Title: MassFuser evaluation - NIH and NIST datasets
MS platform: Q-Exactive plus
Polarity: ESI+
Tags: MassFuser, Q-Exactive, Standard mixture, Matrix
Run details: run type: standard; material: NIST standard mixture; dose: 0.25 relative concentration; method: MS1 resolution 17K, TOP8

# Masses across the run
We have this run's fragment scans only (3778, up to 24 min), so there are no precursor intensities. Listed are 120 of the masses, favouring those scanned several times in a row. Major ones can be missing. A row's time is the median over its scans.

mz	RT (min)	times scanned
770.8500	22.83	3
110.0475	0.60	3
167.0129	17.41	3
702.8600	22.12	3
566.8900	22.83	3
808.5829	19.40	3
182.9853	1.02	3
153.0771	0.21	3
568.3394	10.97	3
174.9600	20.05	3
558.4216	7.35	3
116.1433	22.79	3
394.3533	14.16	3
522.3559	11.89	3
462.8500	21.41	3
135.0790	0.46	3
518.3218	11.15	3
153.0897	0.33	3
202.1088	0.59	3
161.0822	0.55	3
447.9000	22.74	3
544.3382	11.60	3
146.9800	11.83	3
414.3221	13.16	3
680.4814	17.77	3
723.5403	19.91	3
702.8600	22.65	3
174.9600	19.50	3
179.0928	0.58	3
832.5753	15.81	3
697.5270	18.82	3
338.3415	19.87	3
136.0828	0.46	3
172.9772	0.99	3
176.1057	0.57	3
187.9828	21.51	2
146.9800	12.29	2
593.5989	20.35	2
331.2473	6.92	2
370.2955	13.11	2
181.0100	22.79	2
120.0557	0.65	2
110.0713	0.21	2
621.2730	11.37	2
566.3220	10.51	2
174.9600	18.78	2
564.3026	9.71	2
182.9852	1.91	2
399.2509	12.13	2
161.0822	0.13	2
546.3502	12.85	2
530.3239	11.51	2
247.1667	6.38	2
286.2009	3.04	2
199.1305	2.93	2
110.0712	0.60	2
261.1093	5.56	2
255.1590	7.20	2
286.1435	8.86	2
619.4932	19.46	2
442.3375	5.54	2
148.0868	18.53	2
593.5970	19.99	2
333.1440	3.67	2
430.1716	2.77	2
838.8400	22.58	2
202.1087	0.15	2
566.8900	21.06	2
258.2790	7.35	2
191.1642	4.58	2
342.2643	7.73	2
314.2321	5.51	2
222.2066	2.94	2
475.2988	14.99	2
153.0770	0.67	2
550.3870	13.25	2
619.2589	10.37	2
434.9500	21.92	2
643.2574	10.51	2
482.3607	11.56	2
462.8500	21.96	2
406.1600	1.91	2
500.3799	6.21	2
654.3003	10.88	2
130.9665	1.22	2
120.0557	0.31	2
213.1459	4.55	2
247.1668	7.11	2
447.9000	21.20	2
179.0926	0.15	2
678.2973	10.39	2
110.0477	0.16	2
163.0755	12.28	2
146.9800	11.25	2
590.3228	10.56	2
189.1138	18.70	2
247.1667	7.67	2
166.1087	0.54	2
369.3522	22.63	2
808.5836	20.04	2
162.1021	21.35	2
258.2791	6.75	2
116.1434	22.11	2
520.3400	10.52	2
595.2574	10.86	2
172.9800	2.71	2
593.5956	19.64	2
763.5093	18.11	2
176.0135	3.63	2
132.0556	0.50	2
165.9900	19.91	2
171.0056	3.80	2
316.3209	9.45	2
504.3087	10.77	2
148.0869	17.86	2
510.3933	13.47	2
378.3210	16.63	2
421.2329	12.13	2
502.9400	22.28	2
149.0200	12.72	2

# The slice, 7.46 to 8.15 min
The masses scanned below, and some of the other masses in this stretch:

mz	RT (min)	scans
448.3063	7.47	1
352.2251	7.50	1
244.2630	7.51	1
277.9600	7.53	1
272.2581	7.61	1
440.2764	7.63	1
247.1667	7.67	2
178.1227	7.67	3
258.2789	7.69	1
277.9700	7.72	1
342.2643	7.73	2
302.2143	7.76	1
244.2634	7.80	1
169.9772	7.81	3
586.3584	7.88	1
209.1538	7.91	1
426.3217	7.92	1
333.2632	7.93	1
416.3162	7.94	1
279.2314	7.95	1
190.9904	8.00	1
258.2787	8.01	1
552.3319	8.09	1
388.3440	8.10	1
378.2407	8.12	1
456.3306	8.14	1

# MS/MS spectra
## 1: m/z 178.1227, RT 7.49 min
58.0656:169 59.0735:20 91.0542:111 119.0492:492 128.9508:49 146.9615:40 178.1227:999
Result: Ion formula C11H16NO+; adduct and structure open. Confidence 1.00.
Candidates for C11H16NO [M]+, with the chance of each:
  (3-formylphenyl)methyl-trimethylazanium, C[N+](C)(C)Cc1cccc(C=O)c1 0.34
  (2-formylphenyl)methyl-trimethylazanium, C[N+](C)(C)Cc1ccccc1C=O 0.27
  trimethyl(phenacyl)azanium, C[N+](C)(C)CC(=O)c1ccccc1 0.16
  (4-formylphenyl)methyl-trimethylazanium, C[N+](C)(C)Cc1ccc(C=O)cc1 0.04
  none of these 0.19
Annotated peaks:
  178.1227 C11H16NO+ (precursor)
  119.0492 C8H7O+
  91.0542 C7H7+
  58.0656 C3H8N+

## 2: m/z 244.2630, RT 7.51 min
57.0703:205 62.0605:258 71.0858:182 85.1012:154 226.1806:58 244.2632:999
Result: Likely formula C15H33NO ([M+H]+, ion C15H34NO+). Confidence 0.99.
Candidates for C15H33NO [M+H]+, with the chance of each:
  2-(tridecan-2-ylamino)ethanol, CCCCCCCCCCCC(C)NCCO 0.16
  none of these 0.84
Annotated peaks:
  244.2632 C15H34NO+ (precursor)
  85.1012 C6H13+
  71.0858 C5H11+
  62.0605 C2H8NO+
  57.0703 C4H9+

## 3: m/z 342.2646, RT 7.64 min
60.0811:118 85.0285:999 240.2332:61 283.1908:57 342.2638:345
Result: CAR 12:1, C19H35NO4, [M+H]+; acylcarnitine by its class-specific fragments.
Annotated peaks:
  342.2638 C19H36NO4+ (precursor)
  283.1908 C16H27O4+
  240.2332 C15H30NO+
  85.0285 C4H5O2+
  60.0811 C3H10N+

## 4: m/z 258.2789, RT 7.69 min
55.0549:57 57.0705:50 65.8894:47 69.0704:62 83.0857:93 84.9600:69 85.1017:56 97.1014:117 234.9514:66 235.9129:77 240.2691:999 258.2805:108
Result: Likely formula C16H35NO ([M+H]+, ion C16H36NO+). Confidence 0.96.
Candidates for C16H35NO [M+H]+, with the chance of each:
  1-aminohexadecan-2-ol, CCCCCCCCCCCCCCC(O)CN 0.22
  CCCCCCCCCCCCC(O)CCCN (in silico) 0.03
  none of these 0.75
Annotated peaks:
  258.2805 C16H36NO+ (precursor)
  240.2691 C16H34N+
  97.1014 C7H13+
  85.1017 C6H13+
  83.0857 C6H11+
  69.0704 C5H9+
  57.0705 C4H9+
  55.0549 C4H7+

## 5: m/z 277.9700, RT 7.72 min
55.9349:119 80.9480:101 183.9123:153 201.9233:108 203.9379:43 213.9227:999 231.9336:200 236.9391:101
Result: Reads as inorganic or metal-containing ion. Confidence 0.80.

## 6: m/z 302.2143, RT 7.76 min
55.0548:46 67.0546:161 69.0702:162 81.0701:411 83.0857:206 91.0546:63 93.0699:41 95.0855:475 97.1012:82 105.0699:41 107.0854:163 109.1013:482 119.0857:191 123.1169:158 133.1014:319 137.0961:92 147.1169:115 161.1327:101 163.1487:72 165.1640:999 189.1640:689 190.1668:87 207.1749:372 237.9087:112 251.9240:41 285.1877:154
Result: Best ion formula, uncertain: C16H32NO2S+. Confidence 0.81.
Annotated peaks:
  285.1877 C16H29O2S+
  207.1749 C14H23O+
  189.1640 C14H21+
  165.1640 C12H21+
  163.1487 C12H19+
  161.1327 C12H17+
  147.1169 C11H15+
  137.0961 C9H13O+
  133.1014 C10H13+
  123.1169 C9H15+
  119.0857 C9H11+
  109.1013 C8H13+
  107.0854 C8H11+
  105.0699 C8H9+
  97.1012 C7H13+
  95.0855 C7H11+
  93.0699 C7H9+
  91.0546 C7H7+
  83.0857 C6H11+
  81.0701 C6H9+
  69.0702 C5H9+
  67.0546 C5H7+
  55.0548 C4H7+

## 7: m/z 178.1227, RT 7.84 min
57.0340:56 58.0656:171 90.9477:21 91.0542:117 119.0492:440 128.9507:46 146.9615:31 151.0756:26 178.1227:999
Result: Ion formula C11H16NO+; adduct and structure open. Confidence 1.00.
Candidates for C11H16NO [M]+, with the chance of each:
  (3-formylphenyl)methyl-trimethylazanium, C[N+](C)(C)Cc1cccc(C=O)c1 0.34
  (2-formylphenyl)methyl-trimethylazanium, C[N+](C)(C)Cc1ccccc1C=O 0.27
  trimethyl(phenacyl)azanium, C[N+](C)(C)CC(=O)c1ccccc1 0.16
  (4-formylphenyl)methyl-trimethylazanium, C[N+](C)(C)Cc1ccc(C=O)cc1 0.04
  none of these 0.19
Annotated peaks:
  178.1227 C11H16NO+ (precursor)
  119.0492 C8H7O+
  91.0542 C7H7+
  58.0656 C3H8N+
  57.0340 C3H5O+

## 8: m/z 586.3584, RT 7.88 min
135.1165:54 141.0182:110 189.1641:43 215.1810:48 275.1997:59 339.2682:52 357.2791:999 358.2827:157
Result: [M+NH4]+ of C30H48O10; a weak lead is chenodeoxycholoyl-24-O-(beta-glucuronate), CC(CCC(=O)OC1OC(C(=O)O)C(O)C(O)C1O)C1CCC2C3C(O)CC4CC(O)CCC4(C)C3CCC12C or something close to it. Confidence 0.52. Likely class: Steroids and steroid derivatives.
Candidates for C30H48O10 [M+NH4]+, with the chance of each:
  chenodeoxycholoyl-24-O-(beta-glucuronate), CC(CCC(=O)OC1OC(C(=O)O)C(O)C(O)C1O)C1CCC2C3C(O)CC4CC(O)CCC4(C)C3CCC12C 0.24
  hyodeoxycholate 6-O-(beta-glucuronate), CC(CCC(=O)O)C1CCC2C3CC(OC4OC(C(=O)O)C(O)C(O)C4O)C4CC(O)CCC4(C)C3CCC12C 0.09
  CC(CCC(=O)O)C1CCC2C3C(O)CC4CC(OC5OC(C(=O)O)C(O)C(O)C5O)CCC4(C)C3CCC12C 0.07
  deoxycholic acid 3-glucuronide, CC(CCC(=O)O)C1CCC2C3CCC4CC(OC5OC(C(=O)O)C(O)C(O)C5O)CCC4(C)C3CC(O)C12C 0.05
  deoxycholoyl-24-O-(beta-glucuronate), CC(CCC(=O)OC1OC(C(=O)O)C(O)C(O)C1O)C1CCC2C3CCC4CC(O)CCC4(C)C3CC(O)C12C 0.04
  none of these 0.51
Annotated peaks:
  357.2791 C24H37O2+
  275.1997 C18H27O2+
  189.1641 C14H21+
  141.0182 C6H5O4+
  135.1165 C10H15+

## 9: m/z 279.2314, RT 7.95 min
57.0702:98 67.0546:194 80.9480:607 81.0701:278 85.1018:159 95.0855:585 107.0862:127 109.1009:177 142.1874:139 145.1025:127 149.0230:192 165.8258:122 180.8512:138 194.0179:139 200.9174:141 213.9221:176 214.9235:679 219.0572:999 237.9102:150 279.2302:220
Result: Ion formula C18H31O2+; adduct and structure open. This scan alone may not settle the call.

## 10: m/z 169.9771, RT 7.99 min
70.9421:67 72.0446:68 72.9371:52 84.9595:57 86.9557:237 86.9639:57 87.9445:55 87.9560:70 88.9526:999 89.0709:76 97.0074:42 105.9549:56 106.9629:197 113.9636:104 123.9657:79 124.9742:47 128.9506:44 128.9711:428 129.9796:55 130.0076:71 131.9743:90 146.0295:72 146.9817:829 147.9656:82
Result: Reads as inorganic or metal-containing ion. Confidence 0.80.

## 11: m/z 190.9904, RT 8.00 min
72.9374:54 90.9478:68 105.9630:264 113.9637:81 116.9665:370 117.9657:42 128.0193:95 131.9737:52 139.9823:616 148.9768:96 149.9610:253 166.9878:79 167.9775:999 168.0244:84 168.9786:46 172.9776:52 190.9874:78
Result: Reads as inorganic or metal-containing ion. Confidence 0.80.

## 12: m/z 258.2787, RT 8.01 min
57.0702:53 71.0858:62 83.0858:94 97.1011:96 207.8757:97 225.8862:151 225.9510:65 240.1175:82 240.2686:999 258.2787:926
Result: Likely formula C16H35NO ([M+H]+, ion C16H36NO+). Confidence 0.94.
Candidates for C16H35NO [M+H]+, with the chance of each:
  1-aminohexadecan-2-ol, CCCCCCCCCCCCCCC(O)CN 0.42
  none of these 0.58
Annotated peaks:
  258.2787 C16H36NO+ (precursor)
  240.2686 C16H34N+
  97.1011 C7H13+
  83.0858 C6H11+
  71.0858 C5H11+
  57.0702 C4H9+

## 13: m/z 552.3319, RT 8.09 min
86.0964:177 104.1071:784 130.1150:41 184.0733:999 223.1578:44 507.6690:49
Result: Tentatively the lipid LPC 18:2;O2 (C26H50NO9P, [M+H]+). Confidence 0.91.
Annotated peaks:
  184.0733 C5H15NO4P+
  104.1071 C5H14NO+
  86.0964 C5H12N+

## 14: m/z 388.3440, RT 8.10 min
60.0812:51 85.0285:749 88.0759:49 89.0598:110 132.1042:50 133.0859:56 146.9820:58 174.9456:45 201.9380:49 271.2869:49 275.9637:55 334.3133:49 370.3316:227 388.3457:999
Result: Tentative formulas, best first: C22H46NO4+, score 0.79. Top candidate: [M+H]+ of C22H45NO4. If C22H46NO4+: fragments: 370.3316 C22H44NO3+, 88.0759 C4H10NO+, 85.0285 C4H5O2+, 60.0812 C3H10N+. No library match.

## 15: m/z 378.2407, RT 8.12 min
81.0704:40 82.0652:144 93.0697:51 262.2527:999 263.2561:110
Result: Ion formula C18H37NO5P+; adduct and structure open.

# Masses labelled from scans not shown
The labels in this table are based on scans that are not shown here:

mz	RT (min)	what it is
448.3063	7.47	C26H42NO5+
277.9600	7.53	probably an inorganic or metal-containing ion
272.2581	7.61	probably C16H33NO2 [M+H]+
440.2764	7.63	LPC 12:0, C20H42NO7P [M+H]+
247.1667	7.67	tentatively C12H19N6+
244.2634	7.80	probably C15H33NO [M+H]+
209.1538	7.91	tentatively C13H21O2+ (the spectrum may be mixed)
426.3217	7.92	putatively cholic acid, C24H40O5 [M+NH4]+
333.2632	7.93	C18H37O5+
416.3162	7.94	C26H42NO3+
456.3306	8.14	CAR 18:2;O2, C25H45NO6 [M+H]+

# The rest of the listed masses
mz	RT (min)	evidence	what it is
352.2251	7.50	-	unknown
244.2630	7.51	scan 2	probably C15H33NO [M+H]+
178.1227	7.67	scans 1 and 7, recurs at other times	C11H16NO+ (perhaps background, or a peak's tail)
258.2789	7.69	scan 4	probably C16H35NO [M+H]+
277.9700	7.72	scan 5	probably an inorganic or metal-containing ion
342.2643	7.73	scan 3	CAR 12:1, C19H35NO4 [M+H]+
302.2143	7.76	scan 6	tentatively C16H32NO2S+
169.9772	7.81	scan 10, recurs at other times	probably an inorganic or metal-containing ion (perhaps background, or a peak's tail)
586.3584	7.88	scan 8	tentatively chenodeoxycholoyl-24-O-(beta-glucuronate) or an isomer, C30H48O10 [M+NH4]+
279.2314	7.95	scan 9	probably C18H31O2+
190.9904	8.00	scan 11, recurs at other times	probably an inorganic or metal-containing ion (perhaps background, or a peak's tail)
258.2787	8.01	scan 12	probably C16H35NO [M+H]+
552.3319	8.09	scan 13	tentatively LPC 18:2;O2, C26H50NO9P [M+H]+
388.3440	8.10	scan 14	unknown
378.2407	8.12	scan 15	probably C18H37NO5P+